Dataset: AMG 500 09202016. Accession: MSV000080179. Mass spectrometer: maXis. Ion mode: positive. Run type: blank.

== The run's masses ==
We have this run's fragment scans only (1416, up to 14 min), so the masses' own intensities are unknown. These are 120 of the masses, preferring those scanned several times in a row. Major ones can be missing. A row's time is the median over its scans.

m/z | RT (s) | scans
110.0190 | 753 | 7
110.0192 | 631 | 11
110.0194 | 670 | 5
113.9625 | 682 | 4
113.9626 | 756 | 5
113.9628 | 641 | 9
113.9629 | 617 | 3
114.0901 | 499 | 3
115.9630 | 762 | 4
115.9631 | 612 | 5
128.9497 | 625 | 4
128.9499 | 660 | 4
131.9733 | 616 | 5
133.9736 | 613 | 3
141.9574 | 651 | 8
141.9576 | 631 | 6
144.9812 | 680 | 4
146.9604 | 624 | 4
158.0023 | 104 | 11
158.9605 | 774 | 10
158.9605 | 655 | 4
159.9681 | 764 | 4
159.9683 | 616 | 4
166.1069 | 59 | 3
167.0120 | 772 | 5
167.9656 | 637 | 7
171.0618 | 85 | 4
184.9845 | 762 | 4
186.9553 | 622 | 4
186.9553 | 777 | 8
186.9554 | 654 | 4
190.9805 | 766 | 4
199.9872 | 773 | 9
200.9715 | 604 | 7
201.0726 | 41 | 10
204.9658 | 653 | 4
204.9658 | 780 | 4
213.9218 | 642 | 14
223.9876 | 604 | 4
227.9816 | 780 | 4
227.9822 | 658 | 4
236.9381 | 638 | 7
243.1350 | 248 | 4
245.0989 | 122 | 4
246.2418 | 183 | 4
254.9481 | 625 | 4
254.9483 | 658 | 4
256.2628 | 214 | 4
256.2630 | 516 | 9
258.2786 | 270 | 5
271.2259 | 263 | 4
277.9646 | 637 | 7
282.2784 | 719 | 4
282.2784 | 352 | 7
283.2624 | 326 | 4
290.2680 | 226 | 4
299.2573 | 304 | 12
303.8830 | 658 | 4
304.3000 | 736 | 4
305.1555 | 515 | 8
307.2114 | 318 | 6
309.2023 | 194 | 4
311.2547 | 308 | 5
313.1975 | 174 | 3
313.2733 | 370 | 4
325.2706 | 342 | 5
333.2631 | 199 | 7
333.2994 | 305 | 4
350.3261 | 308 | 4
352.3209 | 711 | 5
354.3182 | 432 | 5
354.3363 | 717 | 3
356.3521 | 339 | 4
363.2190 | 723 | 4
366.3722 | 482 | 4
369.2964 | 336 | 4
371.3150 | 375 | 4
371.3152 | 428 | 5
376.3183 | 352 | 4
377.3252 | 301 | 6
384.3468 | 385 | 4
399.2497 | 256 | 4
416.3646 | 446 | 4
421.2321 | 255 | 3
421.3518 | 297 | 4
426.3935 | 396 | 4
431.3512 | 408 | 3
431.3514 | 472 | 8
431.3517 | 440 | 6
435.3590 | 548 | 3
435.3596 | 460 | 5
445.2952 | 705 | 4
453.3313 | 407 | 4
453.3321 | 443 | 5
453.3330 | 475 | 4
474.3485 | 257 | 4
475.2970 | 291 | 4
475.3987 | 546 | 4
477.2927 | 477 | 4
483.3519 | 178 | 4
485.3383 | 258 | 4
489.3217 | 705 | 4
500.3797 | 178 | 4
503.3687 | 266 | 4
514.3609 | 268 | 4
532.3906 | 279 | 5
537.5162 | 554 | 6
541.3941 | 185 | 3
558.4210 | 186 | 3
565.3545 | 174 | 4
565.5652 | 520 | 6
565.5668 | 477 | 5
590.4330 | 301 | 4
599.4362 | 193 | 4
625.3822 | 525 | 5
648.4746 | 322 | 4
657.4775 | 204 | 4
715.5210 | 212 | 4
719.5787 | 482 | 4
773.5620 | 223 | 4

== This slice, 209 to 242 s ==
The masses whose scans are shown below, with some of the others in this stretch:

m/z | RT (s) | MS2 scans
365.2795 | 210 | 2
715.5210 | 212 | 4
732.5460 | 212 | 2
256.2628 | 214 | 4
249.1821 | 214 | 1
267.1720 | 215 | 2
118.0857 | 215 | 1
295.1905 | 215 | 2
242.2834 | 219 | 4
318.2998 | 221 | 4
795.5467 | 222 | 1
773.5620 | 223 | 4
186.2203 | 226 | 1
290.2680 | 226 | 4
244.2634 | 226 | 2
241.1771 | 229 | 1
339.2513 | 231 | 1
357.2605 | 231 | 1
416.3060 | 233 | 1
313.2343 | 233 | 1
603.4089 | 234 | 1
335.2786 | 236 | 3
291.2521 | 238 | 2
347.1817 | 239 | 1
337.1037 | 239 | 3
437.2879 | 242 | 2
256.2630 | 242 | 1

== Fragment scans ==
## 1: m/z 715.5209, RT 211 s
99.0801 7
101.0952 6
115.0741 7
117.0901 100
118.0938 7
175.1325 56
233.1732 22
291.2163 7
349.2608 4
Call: Likely PPG (12), CC(O)COC(C)COC(C)COC(C)COC(C)COC(C)COC(C)COC(C)COC(C)COC(C)COC(C)COC(C)CO or a close isomer (C36H74O13, [M+H]+). Confidence 0.82. Likely class: Organooxygen compounds.
Peak formulas, by exact mass: 291.2163 = C15H31O5+; 233.1732 = C12H25O4+; 175.1325 = C9H19O3+; 117.0901 = C6H13O2+; 101.0952 = C6H13O+; 99.0801 = C6H11O+
Ranked candidates for C36H74O13 [M+H]+: PPG (12), CC(O)COC(C)COC(C)COC(C)COC(C)COC(C)COC(C)COC(C)COC(C)COC(C)COC(C)COC(C)CO (0.36); not listed (0.64)

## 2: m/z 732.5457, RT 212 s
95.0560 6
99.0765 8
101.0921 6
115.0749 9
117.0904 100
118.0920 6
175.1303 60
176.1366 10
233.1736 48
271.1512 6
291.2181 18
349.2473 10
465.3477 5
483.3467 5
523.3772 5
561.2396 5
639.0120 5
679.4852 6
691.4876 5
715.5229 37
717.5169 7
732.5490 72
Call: Appears at about the same time as scan 1, and together they fit one molecule, C36H74O13, as [M+H]+ there and [M+NH4]+ here. Tentatively PPG (12), CC(O)COC(C)COC(C)COC(C)COC(C)COC(C)COC(C)COC(C)COC(C)COC(C)COC(C)COC(C)CO (C36H74O13, [M+NH4]+). Confidence 0.52. Likely class: Organooxygen compounds.
Peak formulas, by exact mass: 732.5490 = C36H78NO13+ (precursor); 715.5229 = C36H75O13+; 233.1736 = C12H25O4+; 117.0904 = C6H13O2+; 115.0749 = C6H11O2+
Ranked candidates for C36H74O13 [M+NH4]+: PPG (12), CC(O)COC(C)COC(C)COC(C)COC(C)COC(C)COC(C)COC(C)COC(C)COC(C)COC(C)COC(C)CO (0.52); not listed (0.48)

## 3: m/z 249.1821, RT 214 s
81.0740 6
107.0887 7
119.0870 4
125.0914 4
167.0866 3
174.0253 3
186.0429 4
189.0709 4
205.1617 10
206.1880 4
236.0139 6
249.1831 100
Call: Best ion formula, uncertain: C14H26NaO2+. Another ion of the same compound would help confirm this.

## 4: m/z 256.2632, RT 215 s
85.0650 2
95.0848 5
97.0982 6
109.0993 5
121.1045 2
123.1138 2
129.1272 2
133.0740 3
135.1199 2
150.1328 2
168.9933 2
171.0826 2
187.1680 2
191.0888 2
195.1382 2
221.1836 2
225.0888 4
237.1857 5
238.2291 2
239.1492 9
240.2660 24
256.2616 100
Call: Best ion formula, uncertain: C16H34NO+.

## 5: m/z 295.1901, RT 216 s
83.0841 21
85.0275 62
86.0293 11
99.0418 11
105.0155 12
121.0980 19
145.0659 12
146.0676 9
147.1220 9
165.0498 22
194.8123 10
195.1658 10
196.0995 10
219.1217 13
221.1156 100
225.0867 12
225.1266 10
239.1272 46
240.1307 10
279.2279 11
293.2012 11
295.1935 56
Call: Losses from the precursor: C4H8 to 239.1272. Low-mass fragments fit 85.0275 C4H5O2+. Candidate ion formulas, none certain: C17H27O4+ 0.29. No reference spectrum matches.

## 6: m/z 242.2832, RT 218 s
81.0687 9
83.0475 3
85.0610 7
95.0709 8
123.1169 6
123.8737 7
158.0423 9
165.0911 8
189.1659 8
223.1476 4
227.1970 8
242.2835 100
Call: Ion formula C16H36N+; adduct and structure open. This scan alone may not settle the call.

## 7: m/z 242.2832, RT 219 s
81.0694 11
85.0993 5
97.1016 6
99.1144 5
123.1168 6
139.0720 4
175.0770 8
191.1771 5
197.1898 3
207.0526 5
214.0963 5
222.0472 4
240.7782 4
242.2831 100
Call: Best ion formula, uncertain: C16H36N+.

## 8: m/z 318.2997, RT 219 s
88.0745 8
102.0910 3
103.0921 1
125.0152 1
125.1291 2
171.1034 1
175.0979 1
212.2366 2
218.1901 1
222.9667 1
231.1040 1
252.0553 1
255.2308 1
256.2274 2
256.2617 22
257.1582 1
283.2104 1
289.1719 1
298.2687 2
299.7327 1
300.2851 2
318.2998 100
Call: Ion formula C18H40NO3+; adduct and structure open. Confidence 0.96.
Peak formulas, by exact mass: 318.2998 = C18H40NO3+ (precursor); 256.2617 = C16H34NO+; 256.2274 = C15H30NO2+; 255.2308 = C16H31O2+; 212.2366 = C14H30N+; 102.0910 = C5H12NO+; 88.0745 = C4H10NO+

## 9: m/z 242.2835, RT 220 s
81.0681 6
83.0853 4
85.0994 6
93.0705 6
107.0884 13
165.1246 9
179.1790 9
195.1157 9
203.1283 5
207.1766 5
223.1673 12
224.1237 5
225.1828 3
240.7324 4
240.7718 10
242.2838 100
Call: Ion formula C16H36N+; adduct and structure open. This scan alone may not settle the call.

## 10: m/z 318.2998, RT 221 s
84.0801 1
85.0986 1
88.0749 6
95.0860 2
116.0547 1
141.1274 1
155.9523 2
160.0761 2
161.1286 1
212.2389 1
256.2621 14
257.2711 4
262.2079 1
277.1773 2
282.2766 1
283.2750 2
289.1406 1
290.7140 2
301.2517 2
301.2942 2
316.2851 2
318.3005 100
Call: Best ion formula, uncertain: C18H40NO3+. Confidence 0.87.
Peak formulas, by exact mass: 318.3005 = C18H40NO3+ (precursor); 256.2621 = C16H34NO+; 141.1274 = C9H17O+; 95.0860 = C7H11+; 88.0749 = C4H10NO+; 84.0801 = C5H10N+

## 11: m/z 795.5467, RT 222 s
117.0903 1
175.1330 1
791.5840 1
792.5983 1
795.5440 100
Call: Best ion formula, uncertain: C39H80NaO14+. Another ion of the same compound would help confirm this.

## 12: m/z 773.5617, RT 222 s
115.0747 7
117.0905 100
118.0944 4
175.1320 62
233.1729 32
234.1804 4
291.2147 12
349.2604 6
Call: Tentatively CC(O)COC(C)COC(C)COC(C)COC(C)COC(C)COC(C)COC(C)COC(C)COC(C)COC(C)COC(C)COC(C)CO (C39H80O14, [M+H]+). Confidence 0.60. Likely class: Organooxygen compounds.
Peak formulas, by exact mass: 291.2147 = C15H31O5+; 233.1729 = C12H25O4+; 175.1320 = C9H19O3+; 117.0905 = C6H13O2+; 115.0747 = C6H11O2+
Ranked candidates for C39H80O14 [M+H]+: CC(O)COC(C)COC(C)COC(C)COC(C)COC(C)COC(C)COC(C)COC(C)COC(C)COC(C)COC(C)COC(C)CO (0.60); not listed (0.40)

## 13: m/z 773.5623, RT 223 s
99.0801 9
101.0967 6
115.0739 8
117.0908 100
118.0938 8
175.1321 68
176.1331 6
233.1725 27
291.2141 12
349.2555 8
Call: Tentatively CC(O)COC(C)COC(C)COC(C)COC(C)COC(C)COC(C)COC(C)COC(C)COC(C)COC(C)COC(C)COC(C)CO (C39H80O14, [M+H]+). Confidence 0.61. Likely class: Organooxygen compounds.
Peak formulas, by exact mass: 175.1321 = C9H19O3+; 117.0908 = C6H13O2+; 101.0967 = C6H13O+; 99.0801 = C6H11O+
Ranked candidates for C39H80O14 [M+H]+: CC(O)COC(C)COC(C)COC(C)COC(C)COC(C)COC(C)COC(C)COC(C)COC(C)COC(C)COC(C)COC(C)CO (0.61); not listed (0.39)

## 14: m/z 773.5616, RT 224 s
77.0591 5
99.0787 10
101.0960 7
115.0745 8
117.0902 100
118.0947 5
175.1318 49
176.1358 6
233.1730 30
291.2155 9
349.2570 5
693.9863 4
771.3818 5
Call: Tentatively CC(O)COC(C)COC(C)COC(C)COC(C)COC(C)COC(C)COC(C)COC(C)COC(C)COC(C)COC(C)COC(C)CO (C39H80O14, [M+H]+). Confidence 0.60. Likely class: Organooxygen compounds.
Peak formulas, by exact mass: 349.2570 = C18H37O6+; 291.2155 = C15H31O5+; 233.1730 = C12H25O4+; 175.1318 = C9H19O3+; 117.0902 = C6H13O2+; 115.0745 = C6H11O2+; 101.0960 = C6H13O+; 77.0591 = C3H9O2+
Ranked candidates for C39H80O14 [M+H]+: CC(O)COC(C)COC(C)COC(C)COC(C)COC(C)COC(C)COC(C)COC(C)COC(C)COC(C)COC(C)COC(C)CO (0.60); not listed (0.40)

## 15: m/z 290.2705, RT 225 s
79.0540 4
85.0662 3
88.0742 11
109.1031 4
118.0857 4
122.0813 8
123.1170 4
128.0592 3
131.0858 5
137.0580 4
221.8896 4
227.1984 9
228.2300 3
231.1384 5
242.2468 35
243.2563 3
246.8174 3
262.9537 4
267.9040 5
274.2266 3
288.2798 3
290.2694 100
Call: Ion formula C16H36NO3+; adduct and structure open. This scan alone may not settle the call. Confidence 0.93.
Peak formulas, by exact mass: 290.2694 = C16H36NO3+ (precursor); 242.2468 = C15H32NO+; 123.1170 = C9H15+; 122.0813 = C4H12NO3+; 118.0857 = C5H12NO2+; 79.0540 = C6H7+

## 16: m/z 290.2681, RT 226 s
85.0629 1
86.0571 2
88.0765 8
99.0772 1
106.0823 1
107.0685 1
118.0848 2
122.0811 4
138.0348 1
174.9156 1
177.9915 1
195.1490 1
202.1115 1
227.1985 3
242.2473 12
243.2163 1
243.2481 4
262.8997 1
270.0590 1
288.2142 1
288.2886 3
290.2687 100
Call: Best ion formula, uncertain: C16H36NO3+. Confidence 0.69.
Peak formulas, by exact mass: 290.2687 = C16H36NO3+ (precursor); 242.2473 = C15H32NO+; 122.0811 = C4H12NO3+; 88.0765 = C4H10NO+

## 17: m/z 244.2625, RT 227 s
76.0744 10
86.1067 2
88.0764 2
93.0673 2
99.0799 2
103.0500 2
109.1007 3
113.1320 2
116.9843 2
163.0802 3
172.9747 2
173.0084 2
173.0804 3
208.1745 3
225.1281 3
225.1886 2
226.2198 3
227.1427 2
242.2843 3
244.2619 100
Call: Low-mass fragments fit 113.1320 C8H17+, 88.0764 C4H10NO+. Formula: undetermined. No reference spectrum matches.

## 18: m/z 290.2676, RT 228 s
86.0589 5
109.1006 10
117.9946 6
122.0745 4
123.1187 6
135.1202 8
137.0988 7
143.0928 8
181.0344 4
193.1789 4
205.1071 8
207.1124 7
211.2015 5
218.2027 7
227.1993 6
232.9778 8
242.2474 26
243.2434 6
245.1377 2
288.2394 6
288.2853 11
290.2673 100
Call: Best ion formula, uncertain: C16H36NO3+. This scan alone may not settle the call.

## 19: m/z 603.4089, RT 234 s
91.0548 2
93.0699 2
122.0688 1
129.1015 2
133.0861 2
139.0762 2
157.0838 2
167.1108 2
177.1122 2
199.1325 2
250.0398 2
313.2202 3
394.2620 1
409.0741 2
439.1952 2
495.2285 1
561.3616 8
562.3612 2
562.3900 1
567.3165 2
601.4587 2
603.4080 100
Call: Losses from the precursor: C3H6 to 561.3616. Low-mass fragments fit 139.0762 C8H11O2+, 133.0861 C6H13O3+, 93.0699 C7H9+, 91.0548 C7H7+. Formula: undetermined. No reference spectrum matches.

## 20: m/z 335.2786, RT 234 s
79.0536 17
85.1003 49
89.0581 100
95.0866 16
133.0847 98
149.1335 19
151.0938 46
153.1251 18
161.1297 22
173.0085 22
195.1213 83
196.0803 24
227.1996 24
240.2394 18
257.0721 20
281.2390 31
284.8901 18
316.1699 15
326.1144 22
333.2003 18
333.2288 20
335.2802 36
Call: Best ion formula, uncertain: C18H39O5+.

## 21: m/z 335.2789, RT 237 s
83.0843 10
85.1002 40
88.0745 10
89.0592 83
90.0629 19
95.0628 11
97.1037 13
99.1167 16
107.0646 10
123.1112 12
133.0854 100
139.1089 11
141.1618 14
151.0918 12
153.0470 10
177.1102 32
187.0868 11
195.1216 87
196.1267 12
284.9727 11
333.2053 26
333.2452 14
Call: C18H39O5+; most likely C18H38O5 as [M+H]+. No structure assigned. This scan alone may not settle the call. Confidence 0.77.
Peak formulas, by exact mass: 195.1216 = C8H19O5+; 99.1167 = C7H15+; 85.1002 = C6H13+
Ranked candidates for C18H38O5 [M+H]+: 2-[2-[2-(2-decoxyethoxy)ethoxy]ethoxy]ethanol, CCCCCCCCCCOCCOCCOCCOCCO (0.28); 2-[2-[2-[2-(3-methylnonoxy)ethoxy]ethoxy]ethoxy]ethanol, CCCCCCC(C)CCOCCOCCOCCOCCO (0.03); not listed (0.69)

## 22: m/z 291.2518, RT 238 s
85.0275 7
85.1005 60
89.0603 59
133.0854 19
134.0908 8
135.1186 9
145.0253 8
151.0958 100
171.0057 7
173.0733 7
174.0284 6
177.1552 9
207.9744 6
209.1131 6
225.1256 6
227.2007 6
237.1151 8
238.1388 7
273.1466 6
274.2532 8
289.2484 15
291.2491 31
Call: C16H35O4+; most likely C16H34O4 as [M+H]+. No structure assigned. Confidence 0.93. Likely class: Organooxygen compounds.
Peak formulas, by exact mass: 291.2491 = C16H35O4+ (precursor); 227.2007 = C14H27O2+; 151.0958 = C6H15O4+; 85.1005 = C6H13+; 85.0275 = C4H5O2+
Ranked candidates for C16H34O4 [M+H]+: 2-[2-(2-decoxyethoxy)ethoxy]ethanol, CCCCCCCCCCOCCOCCOCCO (0.38); 2-[2-[2-(3-methylnonoxy)ethoxy]ethoxy]ethanol, CCCCCCC(C)CCOCCOCCOCCO (0.05); not listed (0.57)

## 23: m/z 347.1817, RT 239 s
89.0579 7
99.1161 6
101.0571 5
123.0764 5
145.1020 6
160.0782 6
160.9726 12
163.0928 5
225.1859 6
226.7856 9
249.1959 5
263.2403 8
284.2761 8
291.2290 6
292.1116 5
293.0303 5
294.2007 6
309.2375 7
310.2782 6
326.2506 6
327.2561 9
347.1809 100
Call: Low-mass fragments fit 145.1020 C11H13+, 99.1161 C7H15+. Formula: undetermined. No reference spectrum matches.

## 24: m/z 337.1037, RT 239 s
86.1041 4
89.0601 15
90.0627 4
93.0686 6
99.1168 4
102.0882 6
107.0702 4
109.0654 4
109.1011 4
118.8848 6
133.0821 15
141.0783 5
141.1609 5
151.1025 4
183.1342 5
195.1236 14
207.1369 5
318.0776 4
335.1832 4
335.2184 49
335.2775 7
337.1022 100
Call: Best ion formula, uncertain: C18H18NaO5+. This scan alone may not settle the call.

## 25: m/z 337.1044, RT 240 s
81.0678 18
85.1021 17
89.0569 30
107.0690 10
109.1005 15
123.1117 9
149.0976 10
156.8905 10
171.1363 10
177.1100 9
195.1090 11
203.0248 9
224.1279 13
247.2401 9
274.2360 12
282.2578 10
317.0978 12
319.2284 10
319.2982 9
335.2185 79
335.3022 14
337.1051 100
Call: Best ion formula, uncertain: C18H18NaO5+.

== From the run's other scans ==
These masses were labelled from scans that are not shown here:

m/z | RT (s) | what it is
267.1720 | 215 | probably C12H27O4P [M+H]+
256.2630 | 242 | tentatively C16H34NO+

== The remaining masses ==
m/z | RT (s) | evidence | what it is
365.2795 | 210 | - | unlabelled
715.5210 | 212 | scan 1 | likely PPG (12) or an isomer, C36H74O13 [M+H]+, usually a lab contaminant
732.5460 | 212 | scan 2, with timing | probably [M+NH4]+ of the molecule that gives 715.5210 (likely PPG (12) or an isomer), usually a lab contaminant
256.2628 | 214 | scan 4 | tentatively C16H34NO+
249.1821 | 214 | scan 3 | tentatively C14H26NaO2+
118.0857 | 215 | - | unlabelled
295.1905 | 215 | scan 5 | unlabelled
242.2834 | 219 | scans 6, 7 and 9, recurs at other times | probably C16H36N+ (perhaps background, or a peak's tail)
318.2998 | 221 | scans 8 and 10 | C18H40NO3+
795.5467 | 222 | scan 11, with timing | probably [M+Na]+ of the molecule that gives 773.5620 (C39H80O14), usually a lab contaminant
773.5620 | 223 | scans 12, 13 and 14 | tentatively CC(O)COC(C)COC(C)COC(C)COC(C)COC(C)COC(C)COC(C)COC(C)COC(C)COC(C)COC(C)COC(C)CO, C39H80O14 [M+H]+, usually a lab contaminant
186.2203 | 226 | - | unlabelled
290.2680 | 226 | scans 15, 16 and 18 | probably C16H36NO3+
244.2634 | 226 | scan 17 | unlabelled
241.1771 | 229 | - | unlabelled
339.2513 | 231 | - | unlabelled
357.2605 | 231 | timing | probably [M+Na]+ of the molecule that gives 335.2786 (C18H38O5)
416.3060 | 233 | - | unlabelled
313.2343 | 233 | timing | probably [M+Na]+ of the molecule that gives 291.2521 (C16H34O4)
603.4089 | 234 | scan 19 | unlabelled
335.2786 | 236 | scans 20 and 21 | probably C18H38O5 [M+H]+
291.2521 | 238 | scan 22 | probably C16H34O4 [M+H]+
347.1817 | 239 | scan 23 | unlabelled
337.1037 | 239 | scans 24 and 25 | tentatively C18H18NaO5+
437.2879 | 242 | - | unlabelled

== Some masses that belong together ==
- At 212 s, 2 masses probably come from one molecule, likely PPG (12) or an isomer (C36H74O13), usually a lab contaminant: 715.5210 [M+H]+ and 732.5460 [M+NH4]+.
- At 223 s, 2 masses probably come from one molecule, tentatively CC(O)COC(C)COC(C)COC(C)COC(C)COC(C)COC(C)COC(C)COC(C)COC(C)COC(C)COC(C)COC(C)CO (C39H80O14), usually a lab contaminant: 773.5620 [M+H]+ and 795.5467 [M+Na]+.
- At 236 s, 2 masses probably come from one molecule, C18H38O5: 335.2786 [M+H]+ and 357.2605 [M+Na]+.
- At 238 s, 2 masses probably come from one molecule, C16H34O4: 291.2521 [M+H]+ and 313.2343 [M+Na]+.